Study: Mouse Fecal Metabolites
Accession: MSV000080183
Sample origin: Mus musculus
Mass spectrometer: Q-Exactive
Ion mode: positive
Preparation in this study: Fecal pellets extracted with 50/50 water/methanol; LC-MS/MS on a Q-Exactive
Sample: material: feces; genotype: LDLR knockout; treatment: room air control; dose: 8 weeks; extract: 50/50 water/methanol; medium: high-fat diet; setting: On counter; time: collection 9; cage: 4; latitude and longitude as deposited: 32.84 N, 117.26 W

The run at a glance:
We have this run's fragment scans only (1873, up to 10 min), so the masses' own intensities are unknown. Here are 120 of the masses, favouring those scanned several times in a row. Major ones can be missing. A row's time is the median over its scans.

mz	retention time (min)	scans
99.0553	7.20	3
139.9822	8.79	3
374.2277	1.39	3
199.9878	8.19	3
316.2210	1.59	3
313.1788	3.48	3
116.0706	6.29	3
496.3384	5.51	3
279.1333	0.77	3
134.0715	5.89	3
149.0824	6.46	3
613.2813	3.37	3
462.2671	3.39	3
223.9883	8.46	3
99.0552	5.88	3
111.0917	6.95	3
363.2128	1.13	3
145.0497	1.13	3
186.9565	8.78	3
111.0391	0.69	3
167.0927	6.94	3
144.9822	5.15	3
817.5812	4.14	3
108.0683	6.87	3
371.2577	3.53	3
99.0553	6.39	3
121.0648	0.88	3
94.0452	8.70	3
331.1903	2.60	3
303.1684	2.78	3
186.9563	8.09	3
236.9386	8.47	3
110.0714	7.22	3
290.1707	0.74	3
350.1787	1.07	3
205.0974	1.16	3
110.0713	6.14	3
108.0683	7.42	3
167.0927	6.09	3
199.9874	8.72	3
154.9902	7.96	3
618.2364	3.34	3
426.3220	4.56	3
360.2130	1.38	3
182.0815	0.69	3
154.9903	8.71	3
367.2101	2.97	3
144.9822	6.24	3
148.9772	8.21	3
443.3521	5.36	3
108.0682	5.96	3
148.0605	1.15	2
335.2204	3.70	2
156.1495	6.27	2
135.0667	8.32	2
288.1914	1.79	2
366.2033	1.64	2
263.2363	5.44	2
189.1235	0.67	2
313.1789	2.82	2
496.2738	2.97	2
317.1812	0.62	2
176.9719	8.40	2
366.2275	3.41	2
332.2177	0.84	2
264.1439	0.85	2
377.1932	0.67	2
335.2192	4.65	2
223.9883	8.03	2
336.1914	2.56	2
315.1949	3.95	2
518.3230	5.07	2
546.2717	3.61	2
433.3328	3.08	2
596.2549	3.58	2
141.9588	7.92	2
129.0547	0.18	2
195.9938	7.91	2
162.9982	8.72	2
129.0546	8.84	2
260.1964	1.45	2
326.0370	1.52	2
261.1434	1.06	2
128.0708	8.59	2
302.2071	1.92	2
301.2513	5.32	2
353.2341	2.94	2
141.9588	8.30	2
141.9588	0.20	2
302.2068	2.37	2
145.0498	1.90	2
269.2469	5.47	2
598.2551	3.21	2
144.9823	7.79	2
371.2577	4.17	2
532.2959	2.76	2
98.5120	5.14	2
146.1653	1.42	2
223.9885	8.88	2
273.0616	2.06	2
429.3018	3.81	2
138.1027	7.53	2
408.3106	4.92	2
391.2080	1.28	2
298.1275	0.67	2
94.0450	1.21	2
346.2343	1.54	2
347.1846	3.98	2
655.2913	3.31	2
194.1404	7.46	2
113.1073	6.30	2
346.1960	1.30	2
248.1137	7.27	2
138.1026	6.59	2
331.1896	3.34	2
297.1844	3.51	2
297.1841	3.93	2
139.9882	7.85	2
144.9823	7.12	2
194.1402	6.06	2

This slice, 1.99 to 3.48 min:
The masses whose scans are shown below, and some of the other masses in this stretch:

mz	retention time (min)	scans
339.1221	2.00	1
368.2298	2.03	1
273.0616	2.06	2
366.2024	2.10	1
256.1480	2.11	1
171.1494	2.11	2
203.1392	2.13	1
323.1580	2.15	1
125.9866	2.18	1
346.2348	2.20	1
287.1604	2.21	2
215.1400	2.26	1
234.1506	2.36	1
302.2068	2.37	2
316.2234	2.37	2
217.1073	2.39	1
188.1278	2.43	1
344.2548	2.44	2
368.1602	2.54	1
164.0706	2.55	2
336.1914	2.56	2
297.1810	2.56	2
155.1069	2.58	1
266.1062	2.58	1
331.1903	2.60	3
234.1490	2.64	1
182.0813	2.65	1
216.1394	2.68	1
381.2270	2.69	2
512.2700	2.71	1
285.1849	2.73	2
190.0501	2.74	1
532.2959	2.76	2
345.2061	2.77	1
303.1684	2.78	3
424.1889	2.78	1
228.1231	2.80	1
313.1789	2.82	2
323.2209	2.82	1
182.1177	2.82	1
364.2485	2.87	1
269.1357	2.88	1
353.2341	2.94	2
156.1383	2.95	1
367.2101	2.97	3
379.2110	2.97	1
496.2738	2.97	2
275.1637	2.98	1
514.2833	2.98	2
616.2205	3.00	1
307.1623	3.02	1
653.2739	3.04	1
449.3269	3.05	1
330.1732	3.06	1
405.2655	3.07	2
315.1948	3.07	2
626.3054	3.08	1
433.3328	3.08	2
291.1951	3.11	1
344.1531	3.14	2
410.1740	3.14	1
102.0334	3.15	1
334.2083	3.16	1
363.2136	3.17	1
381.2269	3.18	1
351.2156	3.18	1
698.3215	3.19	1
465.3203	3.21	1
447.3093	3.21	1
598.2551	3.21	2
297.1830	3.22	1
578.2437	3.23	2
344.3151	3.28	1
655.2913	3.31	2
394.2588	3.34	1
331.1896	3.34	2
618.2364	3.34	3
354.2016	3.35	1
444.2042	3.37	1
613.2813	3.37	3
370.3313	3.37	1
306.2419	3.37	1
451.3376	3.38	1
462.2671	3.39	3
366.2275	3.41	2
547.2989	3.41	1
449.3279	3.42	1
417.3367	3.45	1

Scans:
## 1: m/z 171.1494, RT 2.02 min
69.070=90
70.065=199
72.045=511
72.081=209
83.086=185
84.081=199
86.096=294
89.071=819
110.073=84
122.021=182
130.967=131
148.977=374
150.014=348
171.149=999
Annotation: [M+H]+ of C9H18N2O; best candidate, uncertain: 3-Cyclohexyl-1,1-dimethylurea, CN(C)C(=O)NC1CCCCC1.
Ranked candidates for C9H18N2O [M+H]+: 3-Cyclohexyl-1,1-dimethylurea, CN(C)C(=O)NC1CCCCC1 0.60; something else 0.40

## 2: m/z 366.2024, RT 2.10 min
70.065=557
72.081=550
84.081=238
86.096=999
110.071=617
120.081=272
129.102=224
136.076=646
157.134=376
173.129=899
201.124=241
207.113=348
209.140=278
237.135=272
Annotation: [M+H]+ of C18H27N3O5; a weak lead is Ser-Ile-Phe, CCC(C)C(NC(=O)C(N)CO)C(=O)NC(Cc1ccccc1)C(=O)O or something close to it.

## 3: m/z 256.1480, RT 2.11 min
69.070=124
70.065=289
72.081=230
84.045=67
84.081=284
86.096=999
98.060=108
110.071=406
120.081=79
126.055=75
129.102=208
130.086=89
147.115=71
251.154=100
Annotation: Fragments with one fitting formula: 86.096 C5H12N+, 84.081 C5H10N+, 72.081 C4H10N+, 70.065 C4H8N+, 69.070 C5H9+. Commonly read as 86.096 (leucine or isoleucine immonium), 84.081 (lysine or pipecolate immonium), 70.065 (proline immonium), though other structures fit. Formula candidates: C12H22N3OS+ 0.26. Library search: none.

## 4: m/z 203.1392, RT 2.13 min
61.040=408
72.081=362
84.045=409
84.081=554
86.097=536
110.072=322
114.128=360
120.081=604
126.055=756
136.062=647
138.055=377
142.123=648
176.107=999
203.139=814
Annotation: C9H19N2O3+; most likely C9H18N2O3 as [M+H]+. No structure assigned. This scan alone may not settle the call.

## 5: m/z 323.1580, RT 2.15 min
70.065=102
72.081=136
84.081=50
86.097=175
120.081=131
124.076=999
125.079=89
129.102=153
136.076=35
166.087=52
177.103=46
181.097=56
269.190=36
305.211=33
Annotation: Ion formula probably C16H23N2O5+.

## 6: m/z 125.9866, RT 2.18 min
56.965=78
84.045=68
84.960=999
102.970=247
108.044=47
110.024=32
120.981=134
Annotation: Likely calcium adduct ion: CaC3H4NO2+.

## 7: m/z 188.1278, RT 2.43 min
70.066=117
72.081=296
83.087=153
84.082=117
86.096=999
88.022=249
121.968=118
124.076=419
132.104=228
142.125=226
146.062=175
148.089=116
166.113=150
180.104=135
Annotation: C9H18NO3+; most likely C9H17NO3 as [M+H]+. No structure assigned.

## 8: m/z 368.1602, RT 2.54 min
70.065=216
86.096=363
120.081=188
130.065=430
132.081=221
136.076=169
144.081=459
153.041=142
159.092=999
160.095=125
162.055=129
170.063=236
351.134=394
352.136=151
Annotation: Neutral losses: NH3 to 351.134. Fragments: 351.134 C20H19N2O4+, 159.092 C10H11N2+, 144.081 C10H10N+, 132.081 C9H10N+, 130.065 C9H8N+, 86.096 C5H12N+. [M+H]+ of C20H21N3O4; probably Tryptophyltyrosine, NC(Cc1c[nH]c2ccccc12)C(=O)NC(Cc1ccc(O)cc1)C(=O)O or a near isomer. Class: Carboxylic acids and derivatives.

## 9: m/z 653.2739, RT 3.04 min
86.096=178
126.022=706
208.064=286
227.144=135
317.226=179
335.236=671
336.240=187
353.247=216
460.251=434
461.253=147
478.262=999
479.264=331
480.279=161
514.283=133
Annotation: Fragments with one fitting formula: 86.096 C5H12N+. Commonly read as 86.096 (leucine or isoleucine immonium), though other structures fit. No confident formula. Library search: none.

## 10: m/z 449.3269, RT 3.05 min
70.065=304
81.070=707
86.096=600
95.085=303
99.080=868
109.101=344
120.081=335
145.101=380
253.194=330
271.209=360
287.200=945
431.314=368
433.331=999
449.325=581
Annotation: Neutral losses: H2O to 431.314. Fragments with one fitting formula: 145.101 C11H13+, 120.081 C8H10N+, 109.101 C8H13+, 86.096 C5H12N+, 81.070 C6H9+. Commonly read as 120.081 (phenylalanine immonium), 86.096 (leucine or isoleucine immonium), though other structures fit. Formula candidates: C28H41N4O+ 0.23. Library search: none.

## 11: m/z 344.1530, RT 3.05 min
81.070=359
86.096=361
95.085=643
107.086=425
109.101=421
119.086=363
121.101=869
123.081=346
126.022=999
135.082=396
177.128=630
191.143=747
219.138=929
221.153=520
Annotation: C16H26NO5S+; most likely C16H25NO5S as [M+H]+. No structure assigned.

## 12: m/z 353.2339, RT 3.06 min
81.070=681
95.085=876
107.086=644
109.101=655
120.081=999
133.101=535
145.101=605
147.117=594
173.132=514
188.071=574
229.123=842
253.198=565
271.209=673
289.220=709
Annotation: Neutral losses: CH2O2 + H2O to 289.220. Fragments with one fitting formula: 120.081 C8H10N+, 109.101 C8H13+, 107.086 C8H11+, 95.085 C7H11+, 81.070 C6H9+. Commonly read as 120.081 (phenylalanine immonium), though other structures fit. Formula candidates: C21H29N4O+ 0.13. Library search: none.

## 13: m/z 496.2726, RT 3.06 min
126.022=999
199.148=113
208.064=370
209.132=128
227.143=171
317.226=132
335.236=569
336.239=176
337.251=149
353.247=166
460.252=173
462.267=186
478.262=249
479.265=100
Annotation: Neutral losses: H2O to 478.262, 2 H2O to 460.252. C26H42NO6S+; most likely C26H43NO7S as [M+H-H2O]+. No structure assigned.
Ranked candidates: CC(CCC(=O)NCCS(=O)(=O)O)C1CCC2C3=CCC4CC(O)CCC4(C)C3=CC(O)C21C as [M+H]+ (in silico) 0.10; CC(CCC(=O)NCCS(=O)(=O)O)C1CCC2C3C(O)CC4CC(=O)CCC4(C)C3CC(O)C12C as [M+H-H2O]+ 0.09; something else 0.81

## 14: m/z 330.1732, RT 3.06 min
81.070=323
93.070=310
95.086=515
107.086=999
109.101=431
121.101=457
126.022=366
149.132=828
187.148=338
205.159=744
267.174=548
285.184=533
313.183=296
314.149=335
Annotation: Ion formula probably C16H28NO4S+. This scan alone may not settle the call.

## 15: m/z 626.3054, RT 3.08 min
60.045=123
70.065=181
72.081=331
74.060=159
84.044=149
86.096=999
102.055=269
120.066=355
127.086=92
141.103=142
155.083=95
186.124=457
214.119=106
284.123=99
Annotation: Fragments with one fitting formula: 120.066 C4H10NO3+, 102.055 C4H8NO2+, 86.096 C5H12N+, 72.081 C4H10N+, 70.065 C4H8N+. Commonly read as 70.065 (proline immonium), though other structures fit. No confident formula. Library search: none.

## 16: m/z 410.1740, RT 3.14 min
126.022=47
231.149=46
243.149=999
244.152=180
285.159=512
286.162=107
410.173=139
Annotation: Fragment formulas: 285.159 C17H21N2O2+, 243.149 C15H19N2O+, 231.149 C14H19N2O+, 126.022 C2H8NO3S+. Ion formula probably C19H28N3O5S+.

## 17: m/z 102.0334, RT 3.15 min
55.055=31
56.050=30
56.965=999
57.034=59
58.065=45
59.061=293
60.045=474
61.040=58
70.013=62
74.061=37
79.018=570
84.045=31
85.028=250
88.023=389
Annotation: Fragments with one fitting formula: 57.034 C3H5O+. No confident formula. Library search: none.

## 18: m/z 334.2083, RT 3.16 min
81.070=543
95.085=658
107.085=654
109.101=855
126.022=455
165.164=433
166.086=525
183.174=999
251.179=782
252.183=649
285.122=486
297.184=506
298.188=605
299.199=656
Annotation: Neutral losses: 2 H2O to 298.188. Ion formula probably C20H29O4+. The selected precursor is its M+1 isotope peak.

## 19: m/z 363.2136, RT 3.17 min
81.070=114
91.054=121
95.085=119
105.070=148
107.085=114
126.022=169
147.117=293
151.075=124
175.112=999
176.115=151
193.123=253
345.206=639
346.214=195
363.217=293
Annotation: Neutral losses: H2O to 345.206. Ion formula probably C21H31O5+. This scan alone may not settle the call.

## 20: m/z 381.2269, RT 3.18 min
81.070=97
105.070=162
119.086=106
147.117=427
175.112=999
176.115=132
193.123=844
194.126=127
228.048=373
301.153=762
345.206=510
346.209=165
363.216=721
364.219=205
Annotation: Neutral losses: H2O to 363.216, 2 H2O to 345.206. C21H33O6+; most likely C21H32O6 as [M+H]+. No structure assigned.

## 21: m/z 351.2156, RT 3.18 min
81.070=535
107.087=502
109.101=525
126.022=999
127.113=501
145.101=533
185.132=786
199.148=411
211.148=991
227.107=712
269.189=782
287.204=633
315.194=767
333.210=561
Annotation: Neutral losses: 2 H2O to 315.194. C20H31O5+; most likely C20H30O5 as [M+H]+. No structure assigned.

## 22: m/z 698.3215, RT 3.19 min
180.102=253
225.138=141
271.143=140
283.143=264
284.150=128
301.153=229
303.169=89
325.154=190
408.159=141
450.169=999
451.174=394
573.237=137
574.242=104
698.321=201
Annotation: C35H48N5O8S+; most likely C35H47N5O8S as [M+H]+. No structure assigned.

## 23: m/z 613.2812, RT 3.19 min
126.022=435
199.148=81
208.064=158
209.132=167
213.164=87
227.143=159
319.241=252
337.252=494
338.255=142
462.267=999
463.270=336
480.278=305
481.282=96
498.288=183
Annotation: [M+NH4]+ of C26H45NO10S2; a weak lead is 3-Sulfocholyltaurine, CC(CCC(=O)NCCS(=O)(=O)O)C1CCC2C3C(O)CC4CC(OS(=O)(=O)O)CCC4(C)C3CC(O)C12C or something close to it.
Ranked candidates for C26H45NO10S2 [M+NH4]+: 3-Sulfocholyltaurine, CC(CCC(=O)NCCS(=O)(=O)O)C1CCC2C3C(O)CC4CC(OS(=O)(=O)O)CCC4(C)C3CC(O)C12C 0.28; CC(CCC(=O)NCCS(=O)(=O)O)C1CCC2C3C(OS(=O)(=O)O)CC4CC(O)CCC4(C)C3CC(O)C12C 0.14; CC(CCC(=O)NCCS(=O)(=O)O)C1CCC2C3C(O)CC4CC(O)CCC4(C)C3CC(OS(=O)(=O)O)C12C (in silico) 0.03; something else 0.55

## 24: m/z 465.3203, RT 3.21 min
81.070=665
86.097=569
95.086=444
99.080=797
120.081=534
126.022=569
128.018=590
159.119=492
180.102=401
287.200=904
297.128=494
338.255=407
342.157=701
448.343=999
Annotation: Fragments with one fitting formula: 120.081 C8H10N+, 95.086 C7H11+, 86.097 C5H12N+, 81.070 C6H9+. Commonly read as 120.081 (phenylalanine immonium), 86.097 (leucine or isoleucine immonium), though other structures fit. No confident formula. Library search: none.

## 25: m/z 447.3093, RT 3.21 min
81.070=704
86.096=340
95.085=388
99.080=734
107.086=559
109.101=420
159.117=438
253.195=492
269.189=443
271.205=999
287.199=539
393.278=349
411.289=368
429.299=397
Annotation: Neutral losses: H2O to 429.299, 2 H2O to 411.289, 3 H2O to 393.278. Fragments with one fitting formula: 159.117 C12H15+, 109.101 C8H13+, 107.086 C8H11+, 95.085 C7H11+, 81.070 C6H9+. No confident formula. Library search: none.

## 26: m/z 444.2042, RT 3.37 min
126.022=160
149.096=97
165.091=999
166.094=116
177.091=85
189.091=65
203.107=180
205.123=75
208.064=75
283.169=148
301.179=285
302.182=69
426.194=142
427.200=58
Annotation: Neutral losses: H2O to 426.194. No confident formula. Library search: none.

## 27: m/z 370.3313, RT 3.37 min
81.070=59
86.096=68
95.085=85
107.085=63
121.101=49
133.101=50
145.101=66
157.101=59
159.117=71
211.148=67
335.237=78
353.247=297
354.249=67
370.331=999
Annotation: Ion formula C22H44NO3+; adduct and structure open. This scan alone may not settle the call.

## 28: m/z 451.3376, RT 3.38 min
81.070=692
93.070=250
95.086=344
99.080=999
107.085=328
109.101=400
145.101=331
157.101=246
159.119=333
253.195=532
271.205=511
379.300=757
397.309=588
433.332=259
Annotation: Fragments with one fitting formula: 145.101 C11H13+, 109.101 C8H13+, 107.085 C8H11+, 95.086 C7H11+, 81.070 C6H9+. No confident formula. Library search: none.

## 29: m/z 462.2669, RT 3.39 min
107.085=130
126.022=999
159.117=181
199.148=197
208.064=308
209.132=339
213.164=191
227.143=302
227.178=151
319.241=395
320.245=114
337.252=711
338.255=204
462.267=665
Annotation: Assigned product ions: 337.252 C24H33O+, 126.022 C2H8NO3S+. Ion formula probably C26H40NO4S+.

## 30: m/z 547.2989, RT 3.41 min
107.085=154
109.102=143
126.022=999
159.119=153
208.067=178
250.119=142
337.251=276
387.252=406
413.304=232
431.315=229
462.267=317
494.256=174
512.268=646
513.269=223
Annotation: Fragments with one fitting formula: 109.102 C8H13+, 107.085 C8H11+. No confident formula. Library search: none.

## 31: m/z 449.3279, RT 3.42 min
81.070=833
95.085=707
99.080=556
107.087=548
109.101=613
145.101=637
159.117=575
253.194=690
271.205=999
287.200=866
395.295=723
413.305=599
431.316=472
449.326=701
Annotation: Neutral losses: H2O to 431.316, 2 H2O to 413.305, 3 H2O to 395.295. Fragments with one fitting formula: 159.117 C12H15+, 145.101 C11H13+, 109.101 C8H13+, 95.085 C7H11+, 81.070 C6H9+. No confident formula. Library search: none.

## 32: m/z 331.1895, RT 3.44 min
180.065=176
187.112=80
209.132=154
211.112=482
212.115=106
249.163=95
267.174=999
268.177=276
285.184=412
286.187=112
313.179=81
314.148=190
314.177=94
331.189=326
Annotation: Neutral losses: CH2O2 to 285.184, CH2O2 + H2O to 267.174. [M+H]+ of C20H26O4; a weak lead is 15-Hydroxy-7-oxodehydroabietic acid, CC(C)(O)c1ccc2c(c1)C(=O)CC1C(C)(C(=O)O)CCCC21C or something close to it. Class: Prenol lipids.
Ranked candidates for C20H26O4 [M+H]+: 15-Hydroxy-7-oxodehydroabietic acid, CC(C)(O)c1ccc2c(c1)C(=O)CC1C(C)(C(=O)O)CCCC21C 0.12; C=C(CO)c1ccc2c(c1)C(O)CC1C(C)(C(=O)O)CCCC21C 0.12; something else 0.76

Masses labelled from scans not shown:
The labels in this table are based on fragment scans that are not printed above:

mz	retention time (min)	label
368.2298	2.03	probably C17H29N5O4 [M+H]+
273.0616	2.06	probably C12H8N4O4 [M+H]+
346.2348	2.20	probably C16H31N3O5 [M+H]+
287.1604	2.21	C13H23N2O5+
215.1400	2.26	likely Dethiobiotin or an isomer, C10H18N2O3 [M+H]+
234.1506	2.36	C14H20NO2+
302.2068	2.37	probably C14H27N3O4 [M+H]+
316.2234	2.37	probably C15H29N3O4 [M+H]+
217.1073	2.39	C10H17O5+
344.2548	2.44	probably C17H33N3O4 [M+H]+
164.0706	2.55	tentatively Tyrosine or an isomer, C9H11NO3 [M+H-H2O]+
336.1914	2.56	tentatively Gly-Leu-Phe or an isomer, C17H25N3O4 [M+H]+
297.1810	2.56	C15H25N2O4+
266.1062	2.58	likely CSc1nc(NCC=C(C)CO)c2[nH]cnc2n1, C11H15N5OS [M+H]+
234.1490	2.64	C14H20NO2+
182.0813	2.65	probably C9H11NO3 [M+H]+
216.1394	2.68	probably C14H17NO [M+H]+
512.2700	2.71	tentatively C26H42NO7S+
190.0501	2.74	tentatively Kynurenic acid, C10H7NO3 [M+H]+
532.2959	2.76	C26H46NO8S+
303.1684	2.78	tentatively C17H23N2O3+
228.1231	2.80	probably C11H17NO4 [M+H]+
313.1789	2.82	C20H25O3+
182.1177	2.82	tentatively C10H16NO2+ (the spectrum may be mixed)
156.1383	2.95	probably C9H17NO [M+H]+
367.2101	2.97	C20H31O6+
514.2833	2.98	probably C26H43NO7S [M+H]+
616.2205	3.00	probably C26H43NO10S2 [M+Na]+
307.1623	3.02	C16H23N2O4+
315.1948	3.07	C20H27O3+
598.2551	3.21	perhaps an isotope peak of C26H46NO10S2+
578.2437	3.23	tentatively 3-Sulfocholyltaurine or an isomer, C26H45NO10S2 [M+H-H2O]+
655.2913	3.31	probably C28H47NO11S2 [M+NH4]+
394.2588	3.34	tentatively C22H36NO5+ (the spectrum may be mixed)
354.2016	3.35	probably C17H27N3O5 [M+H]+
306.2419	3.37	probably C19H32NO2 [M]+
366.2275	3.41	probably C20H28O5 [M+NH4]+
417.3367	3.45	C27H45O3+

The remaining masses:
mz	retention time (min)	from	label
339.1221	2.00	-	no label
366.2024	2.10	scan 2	tentatively Ser-Ile-Phe or an isomer, C18H27N3O5 [M+H]+
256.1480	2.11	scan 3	no label
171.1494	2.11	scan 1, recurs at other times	tentatively 3-Cyclohexyl-1,1-dimethylurea, C9H18N2O [M+H]+ (perhaps background, or a peak's tail)
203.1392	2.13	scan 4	probably C9H18N2O3 [M+H]+
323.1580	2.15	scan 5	tentatively C16H23N2O5+
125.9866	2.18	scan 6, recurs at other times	probably a calcium adduct ion (perhaps background, or a peak's tail)
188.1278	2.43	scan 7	probably C9H17NO3 [M+H]+
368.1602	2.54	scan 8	likely Tryptophyltyrosine or an isomer, C20H21N3O4 [M+H]+
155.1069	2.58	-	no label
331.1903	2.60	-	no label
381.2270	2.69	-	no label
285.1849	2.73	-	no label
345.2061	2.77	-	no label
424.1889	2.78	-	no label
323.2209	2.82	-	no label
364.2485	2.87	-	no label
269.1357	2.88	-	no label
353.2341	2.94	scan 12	no label
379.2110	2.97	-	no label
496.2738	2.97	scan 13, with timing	probably [M+H-H2O]+ of the molecule that gives 514.2833 (C26H43NO7S)
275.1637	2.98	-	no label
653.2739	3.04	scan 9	no label
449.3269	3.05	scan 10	no label
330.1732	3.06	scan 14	tentatively C16H28NO4S+
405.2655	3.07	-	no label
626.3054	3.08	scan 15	no label
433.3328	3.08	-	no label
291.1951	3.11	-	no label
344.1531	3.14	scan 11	probably C16H25NO5S [M+H]+
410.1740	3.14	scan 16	tentatively C19H28N3O5S+
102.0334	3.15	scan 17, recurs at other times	no label (perhaps background, or a peak's tail)
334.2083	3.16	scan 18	perhaps an isotope peak of C20H29O4+
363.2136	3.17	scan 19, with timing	probably [M+H-H2O]+ of the molecule that gives 381.2269 (C21H32O6)
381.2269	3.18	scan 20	probably C21H32O6 [M+H]+
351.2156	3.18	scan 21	probably C20H30O5 [M+H]+
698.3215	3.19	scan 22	probably C35H47N5O8S [M+H]+
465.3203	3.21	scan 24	no label
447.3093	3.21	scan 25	no label
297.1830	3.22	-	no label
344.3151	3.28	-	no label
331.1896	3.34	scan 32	tentatively 15-Hydroxy-7-oxodehydroabietic acid or an isomer, C20H26O4 [M+H]+
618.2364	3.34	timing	probably [M+Na]+ of the molecule that gives 613.2813 (tentatively 3-Sulfocholyltaurine or an isomer)
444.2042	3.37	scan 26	no label
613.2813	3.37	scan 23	tentatively 3-Sulfocholyltaurine or an isomer, C26H45NO10S2 [M+NH4]+
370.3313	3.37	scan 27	probably C22H44NO3+
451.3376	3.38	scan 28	no label
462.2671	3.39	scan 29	tentatively C26H40NO4S+
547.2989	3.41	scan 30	no label
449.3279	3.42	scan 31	no label

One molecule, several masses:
- At 2.98 min, 2 masses probably come from one molecule, C26H43NO7S: 514.2833 [M+H]+ and 496.2738 [M+H-H2O]+.
- At 3.18 min, 2 masses probably come from one molecule, C21H32O6: 381.2269 [M+H]+ and 363.2136 [M+H-H2O]+.
- At 3.37 min, 2 masses probably come from one molecule, tentatively 3-Sulfocholyltaurine or an isomer (C26H45NO10S2): 613.2813 [M+NH4]+ and 618.2364 [M+Na]+.